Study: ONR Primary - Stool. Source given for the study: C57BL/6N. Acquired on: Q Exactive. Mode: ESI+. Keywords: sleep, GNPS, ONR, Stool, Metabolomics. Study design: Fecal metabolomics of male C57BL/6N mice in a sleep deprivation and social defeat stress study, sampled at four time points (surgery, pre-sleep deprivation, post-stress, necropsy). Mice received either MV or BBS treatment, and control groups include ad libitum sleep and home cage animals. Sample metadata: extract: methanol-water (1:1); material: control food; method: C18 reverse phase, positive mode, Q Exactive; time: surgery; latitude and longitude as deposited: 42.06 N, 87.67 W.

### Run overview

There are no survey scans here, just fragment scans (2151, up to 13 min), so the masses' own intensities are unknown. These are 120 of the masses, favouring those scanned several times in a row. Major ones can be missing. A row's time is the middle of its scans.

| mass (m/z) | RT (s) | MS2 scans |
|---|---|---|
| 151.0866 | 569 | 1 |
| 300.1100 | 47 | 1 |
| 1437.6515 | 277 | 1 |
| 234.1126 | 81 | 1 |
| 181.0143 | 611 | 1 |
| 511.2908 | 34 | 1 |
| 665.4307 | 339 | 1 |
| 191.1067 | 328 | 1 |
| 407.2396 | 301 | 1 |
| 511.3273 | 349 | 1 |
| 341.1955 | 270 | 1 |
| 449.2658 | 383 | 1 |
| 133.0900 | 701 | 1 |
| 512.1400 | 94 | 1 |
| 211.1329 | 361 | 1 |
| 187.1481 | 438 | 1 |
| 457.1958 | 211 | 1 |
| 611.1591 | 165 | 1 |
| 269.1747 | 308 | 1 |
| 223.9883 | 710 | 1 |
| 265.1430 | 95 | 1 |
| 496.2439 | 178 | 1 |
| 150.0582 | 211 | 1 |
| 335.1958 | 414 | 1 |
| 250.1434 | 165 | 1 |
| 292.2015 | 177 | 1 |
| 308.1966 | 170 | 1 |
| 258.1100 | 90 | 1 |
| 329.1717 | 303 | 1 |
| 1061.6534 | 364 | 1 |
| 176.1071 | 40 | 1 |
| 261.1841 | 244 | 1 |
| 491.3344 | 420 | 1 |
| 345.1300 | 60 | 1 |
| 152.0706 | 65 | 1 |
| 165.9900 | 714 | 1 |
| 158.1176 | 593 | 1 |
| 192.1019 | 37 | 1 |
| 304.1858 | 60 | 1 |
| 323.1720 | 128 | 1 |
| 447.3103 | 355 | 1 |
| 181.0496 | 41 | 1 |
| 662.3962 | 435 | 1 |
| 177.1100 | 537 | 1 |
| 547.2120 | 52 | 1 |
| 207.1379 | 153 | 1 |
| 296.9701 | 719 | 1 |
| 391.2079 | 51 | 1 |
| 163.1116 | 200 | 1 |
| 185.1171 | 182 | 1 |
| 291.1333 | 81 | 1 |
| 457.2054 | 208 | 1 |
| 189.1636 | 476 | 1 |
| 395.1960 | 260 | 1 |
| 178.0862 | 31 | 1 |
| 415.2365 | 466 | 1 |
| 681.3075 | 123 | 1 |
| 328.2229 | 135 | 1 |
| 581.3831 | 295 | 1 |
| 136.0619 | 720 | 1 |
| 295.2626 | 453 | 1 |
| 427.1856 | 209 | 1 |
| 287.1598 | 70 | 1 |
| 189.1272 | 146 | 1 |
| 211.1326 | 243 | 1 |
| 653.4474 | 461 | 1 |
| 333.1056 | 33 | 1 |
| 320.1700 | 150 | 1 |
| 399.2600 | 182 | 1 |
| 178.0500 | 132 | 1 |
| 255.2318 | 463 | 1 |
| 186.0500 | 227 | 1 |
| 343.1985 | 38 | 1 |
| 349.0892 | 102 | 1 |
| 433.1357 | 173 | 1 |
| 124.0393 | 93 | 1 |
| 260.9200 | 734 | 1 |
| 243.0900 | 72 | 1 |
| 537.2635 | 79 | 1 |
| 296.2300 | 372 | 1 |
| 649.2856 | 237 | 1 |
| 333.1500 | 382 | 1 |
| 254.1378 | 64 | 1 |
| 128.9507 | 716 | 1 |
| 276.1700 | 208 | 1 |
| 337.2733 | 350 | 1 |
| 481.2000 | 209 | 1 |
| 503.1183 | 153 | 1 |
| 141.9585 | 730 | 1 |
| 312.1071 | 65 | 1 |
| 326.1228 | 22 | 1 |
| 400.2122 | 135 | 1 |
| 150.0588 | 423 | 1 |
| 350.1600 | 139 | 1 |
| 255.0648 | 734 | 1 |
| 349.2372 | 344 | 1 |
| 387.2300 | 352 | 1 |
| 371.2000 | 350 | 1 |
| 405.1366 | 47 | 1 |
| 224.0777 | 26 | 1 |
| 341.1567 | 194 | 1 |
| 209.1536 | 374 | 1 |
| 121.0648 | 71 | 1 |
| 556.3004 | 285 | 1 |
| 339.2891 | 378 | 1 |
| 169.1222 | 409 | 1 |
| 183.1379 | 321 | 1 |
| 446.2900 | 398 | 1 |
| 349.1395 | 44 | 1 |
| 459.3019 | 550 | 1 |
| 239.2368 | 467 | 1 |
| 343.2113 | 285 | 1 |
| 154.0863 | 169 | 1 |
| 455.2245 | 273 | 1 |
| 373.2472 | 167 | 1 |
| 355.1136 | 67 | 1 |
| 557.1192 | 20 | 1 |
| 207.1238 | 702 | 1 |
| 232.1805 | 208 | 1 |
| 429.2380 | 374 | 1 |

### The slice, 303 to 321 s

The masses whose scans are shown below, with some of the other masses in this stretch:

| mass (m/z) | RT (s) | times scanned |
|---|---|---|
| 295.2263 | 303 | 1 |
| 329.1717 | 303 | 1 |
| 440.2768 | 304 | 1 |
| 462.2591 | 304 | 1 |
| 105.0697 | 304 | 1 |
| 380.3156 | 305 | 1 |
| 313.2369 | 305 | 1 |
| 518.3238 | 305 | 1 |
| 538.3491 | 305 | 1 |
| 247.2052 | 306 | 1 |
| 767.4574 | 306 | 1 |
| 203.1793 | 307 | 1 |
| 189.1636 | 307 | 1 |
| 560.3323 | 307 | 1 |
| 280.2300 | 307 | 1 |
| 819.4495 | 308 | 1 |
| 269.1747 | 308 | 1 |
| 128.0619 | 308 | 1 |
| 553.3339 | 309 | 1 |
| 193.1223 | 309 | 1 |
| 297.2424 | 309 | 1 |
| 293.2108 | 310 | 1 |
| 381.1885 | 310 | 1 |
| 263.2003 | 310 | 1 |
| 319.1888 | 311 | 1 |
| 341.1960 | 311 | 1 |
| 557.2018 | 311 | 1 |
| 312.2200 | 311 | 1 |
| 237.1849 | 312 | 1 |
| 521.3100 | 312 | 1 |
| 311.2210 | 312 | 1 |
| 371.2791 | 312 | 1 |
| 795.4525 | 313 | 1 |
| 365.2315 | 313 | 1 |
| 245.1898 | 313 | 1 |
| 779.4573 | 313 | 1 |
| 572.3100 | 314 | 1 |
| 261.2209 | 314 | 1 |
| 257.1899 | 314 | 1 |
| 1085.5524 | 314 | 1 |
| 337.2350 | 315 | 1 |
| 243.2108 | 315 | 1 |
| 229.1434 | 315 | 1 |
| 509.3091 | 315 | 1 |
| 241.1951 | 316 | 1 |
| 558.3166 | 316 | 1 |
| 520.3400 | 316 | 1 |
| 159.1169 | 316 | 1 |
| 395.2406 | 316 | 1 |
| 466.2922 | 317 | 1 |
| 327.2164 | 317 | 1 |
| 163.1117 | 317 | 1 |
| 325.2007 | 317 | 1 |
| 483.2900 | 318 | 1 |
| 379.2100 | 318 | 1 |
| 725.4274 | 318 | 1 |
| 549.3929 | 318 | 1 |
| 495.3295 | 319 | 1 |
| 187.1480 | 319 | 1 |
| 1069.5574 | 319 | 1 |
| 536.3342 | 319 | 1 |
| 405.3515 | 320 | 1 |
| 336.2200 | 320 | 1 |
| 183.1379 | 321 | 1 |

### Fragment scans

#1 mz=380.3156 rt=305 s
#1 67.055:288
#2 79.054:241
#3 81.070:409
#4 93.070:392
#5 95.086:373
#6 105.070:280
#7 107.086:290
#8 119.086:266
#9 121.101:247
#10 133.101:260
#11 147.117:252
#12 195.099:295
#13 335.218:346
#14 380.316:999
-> Composition C23H42NO3+; not identified further. Estimated probability 0.99.
Peak assignments:
- 67.055: C5H7+
- 79.054: C6H7+
- 81.070: C6H9+
- 93.070: C7H9+
- 95.086: C7H11+
- 105.070: C8H9+
- 107.086: C8H11+
- 119.086: C9H11+
- 121.101: C9H13+
- 133.101: C10H13+
- 147.117: C11H15+
- 380.316: C23H42NO3+ precursor

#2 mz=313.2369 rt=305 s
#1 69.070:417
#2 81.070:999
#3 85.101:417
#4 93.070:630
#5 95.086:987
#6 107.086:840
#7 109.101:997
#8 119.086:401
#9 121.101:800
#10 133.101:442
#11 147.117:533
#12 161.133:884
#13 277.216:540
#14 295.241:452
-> Composition C18H33O4+; not identified further. Estimated probability 1.00.
Peak assignments:
- 69.070: C5H9+
- 81.070: C6H9+
- 85.101: C6H13+
- 93.070: C7H9+
- 95.086: C7H11+
- 107.086: C8H11+
- 109.101: C8H13+
- 119.086: C9H11+
- 121.101: C9H13+
- 133.101: C10H13+
- 147.117: C11H15+
- 161.133: C12H17+
- 277.216: C18H29O2+

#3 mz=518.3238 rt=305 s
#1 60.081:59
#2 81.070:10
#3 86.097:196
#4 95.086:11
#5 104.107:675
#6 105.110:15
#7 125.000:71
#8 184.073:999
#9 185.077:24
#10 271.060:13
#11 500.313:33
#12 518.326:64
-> lysophosphatidylcholine; LPC 18:3; C26H48NO7P; [M+H]+.
Peak assignments:
- 60.081: C3H10N+
- 86.097: C5H12N+
- 104.107: C5H14NO+
- 125.000: C2H6O4P+
- 184.073: C5H15NO4P+
- 518.326: C26H49NO7P+ precursor

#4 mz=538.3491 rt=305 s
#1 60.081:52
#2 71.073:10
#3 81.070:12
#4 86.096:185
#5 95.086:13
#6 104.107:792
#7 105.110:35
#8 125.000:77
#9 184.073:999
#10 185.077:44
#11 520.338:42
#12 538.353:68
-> Lipid LPC 18:1;O (C26H52NO8P, [M+H]+); chains and positions are not fixed. Estimated probability 0.91.
Peak assignments:
- 60.081: C3H10N+
- 86.096: C5H12N+
- 104.107: C5H14NO+
- 125.000: C2H6O4P+
- 184.073: C5H15NO4P+
- 520.338: C26H51NO7P+
- 538.353: C26H53NO8P+ precursor

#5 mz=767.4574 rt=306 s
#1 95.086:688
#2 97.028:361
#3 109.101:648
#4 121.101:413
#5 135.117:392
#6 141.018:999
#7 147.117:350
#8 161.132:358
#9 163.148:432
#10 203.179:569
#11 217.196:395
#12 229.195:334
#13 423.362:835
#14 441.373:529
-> Likely Soyasaponin IV, CC1(C)CC(O)C2(C)CCC3(C)C(=CCC4C5(C)CCC(OC6OC(C(=O)O)C(O)C(O)C6OC6OCC(O)C(O)C6O)C(C)(CO)C5CCC43C)C2C1 or a close isomer (C41H66O13, [M+H]+). Estimated probability 0.89. Class: Prenol lipids.
Structure candidates for C41H66O13 [M+H]+, most likely first:
- Soyasaponin IV, CC1(C)CC(O)C2(C)CCC3(C)C(=CCC4C5(C)CCC(OC6OC(C(=O)O)C(O)C(O)C6OC6OCC(O)C(O)C6O)C(C)(CO)C5CCC43C)C2C1 0.18
- not listed 0.82
Peak assignments:
- 95.086: C7H11+
- 97.028: C5H5O2+
- 109.101: C8H13+
- 121.101: C9H13+
- 135.117: C10H15+
- 141.018: C6H5O4+
- 147.117: C11H15+
- 161.132: C12H17+
- 163.148: C12H19+
- 203.179: C15H23+
- 217.196: C16H25+
- 229.195: C17H25+
- 423.362: C30H47O+
- 441.373: C30H49O2+

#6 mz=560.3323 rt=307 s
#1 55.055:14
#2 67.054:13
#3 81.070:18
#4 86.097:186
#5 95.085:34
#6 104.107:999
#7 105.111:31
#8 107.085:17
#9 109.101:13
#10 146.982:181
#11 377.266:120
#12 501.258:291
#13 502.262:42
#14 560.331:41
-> Comes out with scan 4, and together they fit one molecule, C26H52NO8P, as [M+H]+ there and [M+Na]+ here. Probably LPC 18:1;O, C26H52NO8P, as [M+Na]+. Estimated probability 0.88.
Peak assignments:
- 86.097: C5H12N+
- 104.107: C5H14NO+
- 146.982: C2H5NaO4P+
- 377.266: C21H38NaO4+
- 501.258: C23H43NaO8P+
- 560.331: C26H52NNaO8P+ precursor

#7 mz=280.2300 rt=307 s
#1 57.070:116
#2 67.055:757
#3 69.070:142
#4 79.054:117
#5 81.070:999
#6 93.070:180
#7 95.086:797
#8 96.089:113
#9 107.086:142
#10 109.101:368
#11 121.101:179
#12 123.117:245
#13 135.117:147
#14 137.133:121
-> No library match. Formula: undetermined. By mass alone: 79.054 C6H7+, 69.070 C5H9+, 67.055 C5H7+, 57.070 C4H9+.

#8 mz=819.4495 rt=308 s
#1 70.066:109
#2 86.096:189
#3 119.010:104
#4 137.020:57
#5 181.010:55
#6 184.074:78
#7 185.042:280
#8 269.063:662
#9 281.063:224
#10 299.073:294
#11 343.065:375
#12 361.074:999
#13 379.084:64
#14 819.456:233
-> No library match. Formula: undetermined. By mass alone: 86.096 C5H12N+, 70.066 C4H8N+.

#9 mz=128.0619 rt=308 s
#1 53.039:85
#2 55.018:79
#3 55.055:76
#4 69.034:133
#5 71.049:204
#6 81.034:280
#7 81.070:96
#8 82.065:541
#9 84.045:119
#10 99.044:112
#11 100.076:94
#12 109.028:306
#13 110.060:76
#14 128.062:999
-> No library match. Formula: undetermined. By mass alone: 53.039 C4H5+.

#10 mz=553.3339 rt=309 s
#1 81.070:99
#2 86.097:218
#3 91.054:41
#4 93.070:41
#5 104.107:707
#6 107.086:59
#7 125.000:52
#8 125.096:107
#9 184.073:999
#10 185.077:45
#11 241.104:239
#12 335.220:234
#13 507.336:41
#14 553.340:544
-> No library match. Formula: undetermined. By mass alone: 125.096 C8H13O+, 107.086 C8H11+, 104.107 C5H14NO+, 86.097 C5H12N+, 81.070 C6H9+. Often a marker: 104.107 (choline); isomers are possible.

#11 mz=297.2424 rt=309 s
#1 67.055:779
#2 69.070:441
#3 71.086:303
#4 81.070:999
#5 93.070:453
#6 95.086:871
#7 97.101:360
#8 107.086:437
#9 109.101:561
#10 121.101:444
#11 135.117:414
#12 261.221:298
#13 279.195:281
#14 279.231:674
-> Tentatively the lipid FA 18:1;O2 (C18H34O4, [M+H-H2O]+). Estimated probability 0.54.
Peak assignments:
- 67.055: C5H7+
- 69.070: C5H9+
- 71.086: C5H11+
- 81.070: C6H9+
- 93.070: C7H9+
- 95.086: C7H11+
- 97.101: C7H13+
- 107.086: C8H11+
- 109.101: C8H13+
- 121.101: C9H13+
- 135.117: C10H15+
- 261.221: C18H29O+
- 279.231: C18H31O2+

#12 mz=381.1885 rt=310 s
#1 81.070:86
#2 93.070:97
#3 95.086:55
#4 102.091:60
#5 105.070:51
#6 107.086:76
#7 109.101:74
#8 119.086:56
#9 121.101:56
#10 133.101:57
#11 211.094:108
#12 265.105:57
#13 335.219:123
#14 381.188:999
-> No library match. Formula: undetermined. By mass alone: 133.101 C10H13+, 121.101 C9H13+, 119.086 C9H11+, 109.101 C8H13+, 107.086 C8H11+, 105.070 C8H9+, 102.091 C5H12NO+, 95.086 C7H11+, 93.070 C7H9+, 81.070 C6H9+.

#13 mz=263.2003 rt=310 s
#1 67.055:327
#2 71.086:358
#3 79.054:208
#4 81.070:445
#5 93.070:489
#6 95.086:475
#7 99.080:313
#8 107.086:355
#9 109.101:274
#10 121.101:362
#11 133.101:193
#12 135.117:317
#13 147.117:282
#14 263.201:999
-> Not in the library, but it fragments like FA 18:4 offset by -14.0157 = -CH2. Likely C17H26O2, observed as [M+H]+. Probably one CH2 fewer (demethylated form or lower homolog); the site is not known. Treat the relationship as a lead only.
Peak assignments:
- 67.055: C5H7+
- 71.086: C5H11+
- 79.054: C6H7+
- 81.070: C6H9+
- 93.070: C7H9+
- 95.086: C7H11+
- 99.080: C6H11O+
- 107.086: C8H11+
- 109.101: C8H13+
- 121.101: C9H13+
- 133.101: C10H13+
- 135.117: C10H15+
- 147.117: C11H15+
- 263.201: C17H27O2+ precursor

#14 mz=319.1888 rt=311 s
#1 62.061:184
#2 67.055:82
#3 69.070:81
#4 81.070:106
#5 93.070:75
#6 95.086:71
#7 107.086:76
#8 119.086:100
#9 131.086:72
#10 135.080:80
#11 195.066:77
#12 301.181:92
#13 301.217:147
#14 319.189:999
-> Ion formula probably C19H27O4+. A better scan would help confirm this. Estimated probability 0.64.
Structure candidates for C19H26O4 [M+H]+, most likely first:
- Cohulupone, CC(C)=CCC1(CC=C(C)C)C(=O)C(=O)C(C(=O)C(C)C)C1=O 0.25
- CC(C)=CCCC(C)=CCC(C=O)=CCCC1=CC(=O)OC1O 0.09
- CC(C)=CCCC(C)=CCCC(C=O)=CCC1=CC(=O)OC1O 0.03
- not listed 0.63
Peak assignments:
- 67.055: C5H7+
- 69.070: C5H9+
- 81.070: C6H9+
- 93.070: C7H9+
- 95.086: C7H11+
- 107.086: C8H11+
- 119.086: C9H11+
- 131.086: C10H11+
- 135.080: C9H11O+
- 195.066: C10H11O4+
- 319.189: C19H27O4+ precursor

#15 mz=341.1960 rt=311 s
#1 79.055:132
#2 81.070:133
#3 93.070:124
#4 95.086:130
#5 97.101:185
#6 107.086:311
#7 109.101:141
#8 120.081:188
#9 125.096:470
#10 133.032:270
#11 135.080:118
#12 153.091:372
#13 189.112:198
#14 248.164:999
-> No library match. Formula: undetermined. By mass alone: 153.091 C9H13O2+, 135.080 C9H11O+, 125.096 C8H13O+, 120.081 C8H10N+, 109.101 C8H13+, 107.086 C8H11+, 97.101 C7H13+, 95.086 C7H11+, 93.070 C7H9+, 81.070 C6H9+, 79.055 C6H7+. Often a marker: 120.081 (phenylalanine immonium); isomers are possible.

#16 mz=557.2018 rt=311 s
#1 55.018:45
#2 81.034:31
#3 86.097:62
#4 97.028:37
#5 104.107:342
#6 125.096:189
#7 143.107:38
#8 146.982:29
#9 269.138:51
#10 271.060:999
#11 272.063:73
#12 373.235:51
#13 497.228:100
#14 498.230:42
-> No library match. Formula: undetermined. By mass alone: 125.096 C8H13O+, 104.107 C5H14NO+, 86.097 C5H12N+. Often a marker: 104.107 (choline); isomers are possible.

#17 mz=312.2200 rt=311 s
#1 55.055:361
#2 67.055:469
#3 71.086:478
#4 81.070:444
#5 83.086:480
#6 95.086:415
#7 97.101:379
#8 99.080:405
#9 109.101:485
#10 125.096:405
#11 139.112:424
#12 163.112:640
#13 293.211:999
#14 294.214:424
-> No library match. Formula: undetermined. By mass alone: 109.101 C8H13+, 99.080 C6H11O+, 97.101 C7H13+, 95.086 C7H11+, 83.086 C6H11+, 81.070 C6H9+, 71.086 C5H11+, 67.055 C5H7+, 55.055 C4H7+.

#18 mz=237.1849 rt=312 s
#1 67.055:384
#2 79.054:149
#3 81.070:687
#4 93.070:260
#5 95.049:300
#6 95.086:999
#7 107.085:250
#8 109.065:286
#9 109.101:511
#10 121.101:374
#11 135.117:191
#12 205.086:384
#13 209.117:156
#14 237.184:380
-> Tentatively the lipid FA 15:3 (C15H24O2, [M+H]+). Estimated probability 0.51.
Peak assignments:
- 67.055: C5H7+
- 79.054: C6H7+
- 81.070: C6H9+
- 93.070: C7H9+
- 95.049: C6H7O+
- 95.086: C7H11+
- 107.085: C8H11+
- 109.065: C7H9O+
- 109.101: C8H13+
- 121.101: C9H13+
- 135.117: C10H15+
- 237.184: C15H25O2+ precursor

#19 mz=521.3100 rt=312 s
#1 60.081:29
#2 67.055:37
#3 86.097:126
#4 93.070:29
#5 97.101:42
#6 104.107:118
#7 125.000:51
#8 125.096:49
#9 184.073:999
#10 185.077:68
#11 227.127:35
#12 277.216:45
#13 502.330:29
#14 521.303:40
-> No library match. Formula: undetermined. By mass alone: 104.107 C5H14NO+, 86.097 C5H12N+.

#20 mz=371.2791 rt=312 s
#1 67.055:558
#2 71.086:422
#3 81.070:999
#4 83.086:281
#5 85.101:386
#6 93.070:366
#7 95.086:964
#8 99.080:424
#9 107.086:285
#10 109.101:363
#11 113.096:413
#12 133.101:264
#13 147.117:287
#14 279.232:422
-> Ion C21H39O5+, likely [M+H]+ of C21H38O5; structure open. Estimated probability 0.72.
Peak assignments:
- 67.055: C5H7+
- 71.086: C5H11+
- 81.070: C6H9+
- 83.086: C6H11+
- 85.101: C6H13+
- 93.070: C7H9+
- 95.086: C7H11+
- 99.080: C6H11O+
- 107.086: C8H11+
- 109.101: C8H13+
- 113.096: C7H13O+
- 133.101: C10H13+
- 147.117: C11H15+
- 279.232: C18H31O2+

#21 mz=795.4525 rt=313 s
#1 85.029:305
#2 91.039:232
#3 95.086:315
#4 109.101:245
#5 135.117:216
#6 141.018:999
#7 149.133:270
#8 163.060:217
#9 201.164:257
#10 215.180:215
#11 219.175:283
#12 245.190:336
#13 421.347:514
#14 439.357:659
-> Ion C42H67O14+, likely [M+H]+ of C42H66O14; structure open. Estimated probability 0.87.
Structure candidates for C42H66O14 [M+H]+, most likely first:
- CC1(C)CC(=O)C2(C)CCC3(C)C(=CCC4C5(C)CCC(OC6OC(C(=O)O)C(O)C(O)C6OC6OC(CO)C(O)C(O)C6O)C(C)(CO)C5CCC43C)C2C1 0.14
- not listed 0.86
Peak assignments:
- 85.029: C4H5O2+
- 91.039: C3H7O3+
- 95.086: C7H11+
- 109.101: C8H13+
- 135.117: C10H15+
- 141.018: C6H5O4+
- 149.133: C11H17+
- 163.060: C6H11O5+
- 201.164: C15H21+
- 215.180: C16H23+
- 219.175: C15H23O+
- 245.190: C17H25O+
- 421.347: C30H45O+
- 439.357: C30H47O2+

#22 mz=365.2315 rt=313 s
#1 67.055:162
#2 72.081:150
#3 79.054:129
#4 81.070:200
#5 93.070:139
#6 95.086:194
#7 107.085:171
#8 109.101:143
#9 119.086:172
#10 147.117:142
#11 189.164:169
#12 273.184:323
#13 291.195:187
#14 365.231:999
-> Composition C21H33O5+; not identified further. Estimated probability 1.00.
Peak assignments:
- 67.055: C5H7+
- 79.054: C6H7+
- 81.070: C6H9+
- 93.070: C7H9+
- 95.086: C7H11+
- 107.085: C8H11+
- 109.101: C8H13+
- 119.086: C9H11+
- 147.117: C11H15+
- 189.164: C14H21+
- 273.184: C18H25O2+
- 291.195: C18H27O3+
- 365.231: C21H33O5+ precursor

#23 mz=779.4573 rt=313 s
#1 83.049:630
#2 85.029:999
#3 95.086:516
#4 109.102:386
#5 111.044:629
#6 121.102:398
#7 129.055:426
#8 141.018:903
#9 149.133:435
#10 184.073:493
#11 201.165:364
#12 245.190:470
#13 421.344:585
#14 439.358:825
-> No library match. Formula: undetermined. By mass alone: 141.018 C6H5O4+, 129.055 C6H9O3+, 121.102 C9H13+, 111.044 C6H7O2+, 109.102 C8H13+, 95.086 C7H11+, 85.029 C4H5O2+, 83.049 C5H7O+.

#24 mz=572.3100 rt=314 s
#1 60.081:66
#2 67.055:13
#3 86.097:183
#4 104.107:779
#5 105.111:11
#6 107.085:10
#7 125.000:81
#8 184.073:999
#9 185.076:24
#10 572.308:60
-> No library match. Formula: undetermined. By mass alone: 104.107 C5H14NO+, 86.097 C5H12N+, 60.081 C3H10N+. Often a marker: 104.107 (choline); isomers are possible.

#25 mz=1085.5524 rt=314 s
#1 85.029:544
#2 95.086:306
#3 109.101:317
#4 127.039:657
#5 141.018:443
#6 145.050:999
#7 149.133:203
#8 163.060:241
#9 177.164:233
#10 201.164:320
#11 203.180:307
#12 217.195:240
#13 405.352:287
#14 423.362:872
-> Composition C54H85O22+; not identified further. Estimated probability 0.98.
Peak assignments:
- 85.029: C4H5O2+
- 95.086: C7H11+
- 109.101: C8H13+
- 127.039: C6H7O3+
- 141.018: C6H5O4+
- 145.050: C6H9O4+
- 149.133: C11H17+
- 163.060: C6H11O5+
- 177.164: C13H21+
- 201.164: C15H21+
- 203.180: C15H23+
- 217.195: C16H25+
- 405.352: C30H45+
- 423.362: C30H47O+

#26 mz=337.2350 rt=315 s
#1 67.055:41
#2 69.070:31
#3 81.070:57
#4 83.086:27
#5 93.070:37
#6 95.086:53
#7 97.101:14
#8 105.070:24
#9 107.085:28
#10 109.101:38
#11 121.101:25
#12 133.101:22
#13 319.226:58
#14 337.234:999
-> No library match. Formula: undetermined. By mass alone: 133.101 C10H13+, 121.101 C9H13+, 109.101 C8H13+, 107.085 C8H11+, 105.070 C8H9+, 97.101 C7H13+, 95.086 C7H11+, 93.070 C7H9+, 83.086 C6H11+, 81.070 C6H9+, 69.070 C5H9+, 67.055 C5H7+.

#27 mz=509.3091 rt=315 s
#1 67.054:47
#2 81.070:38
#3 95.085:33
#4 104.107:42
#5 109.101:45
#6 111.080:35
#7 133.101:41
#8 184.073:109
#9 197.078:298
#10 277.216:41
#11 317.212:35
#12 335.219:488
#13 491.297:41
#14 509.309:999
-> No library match. Formula: undetermined. By mass alone: 133.101 C10H13+, 111.080 C7H11O+, 109.101 C8H13+, 104.107 C5H14NO+, 95.085 C7H11+, 81.070 C6H9+, 67.054 C5H7+.

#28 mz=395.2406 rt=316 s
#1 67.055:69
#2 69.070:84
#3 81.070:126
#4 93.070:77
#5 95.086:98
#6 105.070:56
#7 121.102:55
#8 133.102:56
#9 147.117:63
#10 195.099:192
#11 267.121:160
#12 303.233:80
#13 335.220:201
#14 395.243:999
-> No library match. Formula: undetermined. Neutral losses: C2H4O2 to 335.220. By mass alone: 147.117 C11H15+, 133.102 C10H13+, 121.102 C9H13+, 105.070 C8H9+, 95.086 C7H11+, 93.070 C7H9+, 81.070 C6H9+, 69.070 C5H9+, 67.055 C5H7+.

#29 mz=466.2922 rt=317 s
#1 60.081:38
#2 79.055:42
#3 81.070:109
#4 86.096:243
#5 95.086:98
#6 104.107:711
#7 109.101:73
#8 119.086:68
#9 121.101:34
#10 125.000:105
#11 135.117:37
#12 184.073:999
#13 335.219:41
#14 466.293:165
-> Level 3: LPC 14:1 | C22H44NO7P | [M+H]+.
Peak assignments:
- 79.055: C6H7+
- 81.070: C6H9+
- 86.096: C5H12N+
- 95.086: C7H11+
- 104.107: C5H14NO+
- 109.101: C8H13+
- 119.086: C9H11+
- 125.000: C2H6O4P+
- 184.073: C5H15NO4P+
- 466.293: C22H45NO7P+ precursor

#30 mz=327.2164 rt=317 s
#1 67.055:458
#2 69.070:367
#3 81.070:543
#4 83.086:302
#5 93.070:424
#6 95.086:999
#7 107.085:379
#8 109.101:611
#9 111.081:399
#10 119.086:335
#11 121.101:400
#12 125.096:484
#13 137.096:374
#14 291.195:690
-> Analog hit: FA 18:2;O3 | [M+H-H2O]+ | delta +15.9949 | +O. Ion formula C18H31O5+. Treat the relationship as a lead only.
Peak assignments:
- 67.055: C5H7+
- 69.070: C5H9+
- 81.070: C6H9+
- 83.086: C6H11+
- 93.070: C7H9+
- 95.086: C7H11+
- 107.085: C8H11+
- 109.101: C8H13+
- 111.081: C7H11O+
- 119.086: C9H11+
- 121.101: C9H13+
- 125.096: C8H13O+
- 137.096: C9H13O+
- 291.195: C18H27O3+

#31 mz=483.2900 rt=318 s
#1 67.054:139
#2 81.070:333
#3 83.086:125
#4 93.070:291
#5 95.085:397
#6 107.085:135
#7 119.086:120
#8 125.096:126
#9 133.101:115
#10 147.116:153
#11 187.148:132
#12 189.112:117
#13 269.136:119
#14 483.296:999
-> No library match. Formula: undetermined. By mass alone: 147.116 C11H15+, 133.101 C10H13+, 125.096 C8H13O+, 119.086 C9H11+, 107.085 C8H11+, 95.085 C7H11+, 93.070 C7H9+, 83.086 C6H11+, 81.070 C6H9+, 67.054 C5H7+.

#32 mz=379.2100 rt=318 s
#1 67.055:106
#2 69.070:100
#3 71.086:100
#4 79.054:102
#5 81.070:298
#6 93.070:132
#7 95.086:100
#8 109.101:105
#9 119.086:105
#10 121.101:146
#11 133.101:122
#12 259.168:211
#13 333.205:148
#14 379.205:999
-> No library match. Formula: undetermined. Neutral losses: CH2O2 to 333.205. By mass alone: 133.101 C10H13+, 121.101 C9H13+, 119.086 C9H11+, 109.101 C8H13+, 95.086 C7H11+, 93.070 C7H9+, 81.070 C6H9+, 79.054 C6H7+, 71.086 C5H11+, 69.070 C5H9+, 67.055 C5H7+.

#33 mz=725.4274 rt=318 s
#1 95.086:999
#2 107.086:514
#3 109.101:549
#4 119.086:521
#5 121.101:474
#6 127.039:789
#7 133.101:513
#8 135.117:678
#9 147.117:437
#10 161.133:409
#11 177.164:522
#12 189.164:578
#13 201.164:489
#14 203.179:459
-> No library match. Candidate ion formulas, none certain: C42H61O10+ 0.15. By mass alone: 161.133 C12H17+, 147.117 C11H15+, 135.117 C10H15+, 133.101 C10H13+, 127.039 C6H7O3+, 121.101 C9H13+, 119.086 C9H11+, 109.101 C8H13+, 107.086 C8H11+, 95.086 C7H11+.

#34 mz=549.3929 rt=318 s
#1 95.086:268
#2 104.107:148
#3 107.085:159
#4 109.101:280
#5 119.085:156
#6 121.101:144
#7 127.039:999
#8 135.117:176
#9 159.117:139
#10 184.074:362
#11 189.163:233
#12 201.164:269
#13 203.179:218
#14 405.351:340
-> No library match. Formula: undetermined. By mass alone: 159.117 C12H15+, 135.117 C10H15+, 127.039 C6H7O3+, 121.101 C9H13+, 119.085 C9H11+, 109.101 C8H13+, 107.085 C8H11+, 104.107 C5H14NO+, 95.086 C7H11+.

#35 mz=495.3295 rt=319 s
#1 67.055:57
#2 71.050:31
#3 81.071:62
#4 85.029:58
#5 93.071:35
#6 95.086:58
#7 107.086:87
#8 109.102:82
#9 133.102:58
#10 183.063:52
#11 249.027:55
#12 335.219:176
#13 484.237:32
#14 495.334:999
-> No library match. Formula: undetermined. By mass alone: 133.102 C10H13+, 109.102 C8H13+, 107.086 C8H11+, 85.029 C4H5O2+, 67.055 C5H7+.

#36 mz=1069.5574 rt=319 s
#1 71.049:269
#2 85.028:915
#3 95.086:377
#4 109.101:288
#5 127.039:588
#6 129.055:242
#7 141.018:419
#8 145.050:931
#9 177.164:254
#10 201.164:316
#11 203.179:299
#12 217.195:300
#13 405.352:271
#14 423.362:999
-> Likely Soyasaponin bg, CC1=C(O)C(=O)CC(OC2CC(C)(C)CC3C4=CCC5C6(C)CCC(OC7OC(C(=O)O)C(O)C(O)C7OC7OC(CO)C(O)C(O)C7OC7OC(C)C(O)C(O)C7O)C(C)(CO)C6CCC5(C)C4(C)CCC23C)O1 or a close isomer (C54H84O21, [M+H]+). Estimated probability 0.89.
Structure candidates, most likely first:
- Soyasaponin bg, CC1=C(O)C(=O)CC(OC2CC(C)(C)CC3C4=CCC5C6(C)CCC(OC7OC(C(=O)O)C(O)C(O)C7OC7OC(CO)C(O)C(O)C7OC7OC(C)C(O)C(O)C7O)C(C)(CO)C6CCC5(C)C4(C)CCC23C)O1 as [M+H]+ 0.21
- Primulic acid, CC1OC(OC2C(OC3CCC4(C)C(CCC5(C)C4CC=C4C6CC(C)(C)CCC6(CO)C(O)CC45C)C3(C)C)OC(C(=O)O)C(OC3OC(COC4OC(CO)C(O)C(O)C4O)C(O)C(O)C3O)C2O)C(O)C(O)C1O as [M+H-2H2O]+ 0.03
- not listed 0.76
Peak assignments:
- 71.049: C4H7O+
- 85.028: C4H5O2+
- 95.086: C7H11+
- 109.101: C8H13+
- 127.039: C6H7O3+
- 129.055: C6H9O3+
- 141.018: C6H5O4+
- 145.050: C6H9O4+
- 177.164: C13H21+
- 201.164: C15H21+
- 203.179: C15H23+
- 217.195: C16H25+
- 405.352: C30H45+
- 423.362: C30H47O+

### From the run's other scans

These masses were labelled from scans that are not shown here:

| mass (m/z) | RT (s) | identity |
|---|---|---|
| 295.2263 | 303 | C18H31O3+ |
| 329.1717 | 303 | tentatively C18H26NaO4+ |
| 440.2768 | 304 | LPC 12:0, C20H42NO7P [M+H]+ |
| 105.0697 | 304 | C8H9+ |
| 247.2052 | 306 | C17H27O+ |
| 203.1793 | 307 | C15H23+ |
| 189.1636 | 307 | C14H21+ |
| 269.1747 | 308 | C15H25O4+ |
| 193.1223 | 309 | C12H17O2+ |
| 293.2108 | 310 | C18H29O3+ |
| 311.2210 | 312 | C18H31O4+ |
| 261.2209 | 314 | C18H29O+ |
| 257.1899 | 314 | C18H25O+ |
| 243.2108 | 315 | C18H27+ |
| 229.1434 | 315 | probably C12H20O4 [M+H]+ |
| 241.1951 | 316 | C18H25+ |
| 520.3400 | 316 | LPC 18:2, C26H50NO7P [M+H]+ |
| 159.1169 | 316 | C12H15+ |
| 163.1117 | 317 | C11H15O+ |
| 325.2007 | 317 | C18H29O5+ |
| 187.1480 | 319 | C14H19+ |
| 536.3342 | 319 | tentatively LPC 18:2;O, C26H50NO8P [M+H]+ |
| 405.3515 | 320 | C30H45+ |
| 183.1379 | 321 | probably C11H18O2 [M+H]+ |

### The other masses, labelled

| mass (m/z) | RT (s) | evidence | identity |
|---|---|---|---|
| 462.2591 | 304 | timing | probably [M+Na]+ of the molecule that gives 440.2768 (LPC 12:0) |
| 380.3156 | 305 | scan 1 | C23H42NO3+ |
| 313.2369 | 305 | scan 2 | C18H33O4+ |
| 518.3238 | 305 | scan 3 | LPC 18:3, C26H48NO7P [M+H]+ |
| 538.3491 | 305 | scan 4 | LPC 18:1;O, C26H52NO8P [M+H]+ |
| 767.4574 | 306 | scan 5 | likely Soyasaponin IV or an isomer, C41H66O13 [M+H]+ |
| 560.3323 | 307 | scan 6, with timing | probably [M+Na]+ of the molecule that gives 538.3491 (LPC 18:1;O) |
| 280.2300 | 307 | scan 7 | unknown |
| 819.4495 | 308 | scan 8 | unknown |
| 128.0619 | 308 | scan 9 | unknown |
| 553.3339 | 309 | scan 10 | unknown |
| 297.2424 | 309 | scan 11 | tentatively FA 18:1;O2, C18H34O4 [M+H-H2O]+ |
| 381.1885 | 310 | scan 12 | unknown |
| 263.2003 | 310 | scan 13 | probably C17H26O2 [M+H]+ |
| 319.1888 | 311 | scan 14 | tentatively C19H27O4+ |
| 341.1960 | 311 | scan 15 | unknown |
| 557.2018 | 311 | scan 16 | unknown |
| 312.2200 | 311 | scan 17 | unknown |
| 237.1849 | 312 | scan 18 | tentatively FA 15:3, C15H24O2 [M+H]+ |
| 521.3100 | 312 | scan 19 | unknown |
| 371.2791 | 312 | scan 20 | probably C21H38O5 [M+H]+ |
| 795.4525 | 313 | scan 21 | probably C42H66O14 [M+H]+ |
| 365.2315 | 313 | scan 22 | C21H33O5+ |
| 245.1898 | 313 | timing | probably [M+H-H2O]+ of the molecule that gives 263.2003 (C17H26O2) |
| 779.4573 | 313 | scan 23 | unknown |
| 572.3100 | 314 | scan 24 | unknown |
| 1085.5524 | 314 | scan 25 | C54H85O22+ |
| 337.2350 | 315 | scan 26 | unknown |
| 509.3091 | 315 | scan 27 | unknown |
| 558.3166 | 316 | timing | probably [M+Na]+ of the molecule that gives 536.3342 (tentatively LPC 18:2;O) |
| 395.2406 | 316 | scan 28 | unknown |
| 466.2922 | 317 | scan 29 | LPC 14:1, C22H44NO7P [M+H]+ |
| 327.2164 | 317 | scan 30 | C18H31O5+ |
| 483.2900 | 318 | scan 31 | unknown |
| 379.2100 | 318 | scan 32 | unknown |
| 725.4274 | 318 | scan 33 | unknown |
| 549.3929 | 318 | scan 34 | unknown |
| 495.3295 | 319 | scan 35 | unknown |
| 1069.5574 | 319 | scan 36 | likely Soyasaponin bg or an isomer, C54H84O21 [M+H]+ |
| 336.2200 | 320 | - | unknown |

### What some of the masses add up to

- At 304 s, 2 masses probably come from one molecule, LPC 12:0 (C20H42NO7P): 440.2768 [M+H]+ and 462.2591 [M+Na]+.
- At 305 s, 2 masses probably come from one molecule, LPC 18:1;O (C26H52NO8P): 538.3491 [M+H]+ and 560.3323 [M+Na]+.
- At 310 s, 2 masses probably come from one molecule, C17H26O2: 263.2003 [M+H]+ and 245.1898 [M+H-H2O]+.
- At 319 s, 2 masses probably come from one molecule, tentatively LPC 18:2;O (C26H50NO8P): 536.3342 [M+H]+ and 558.3166 [M+Na]+.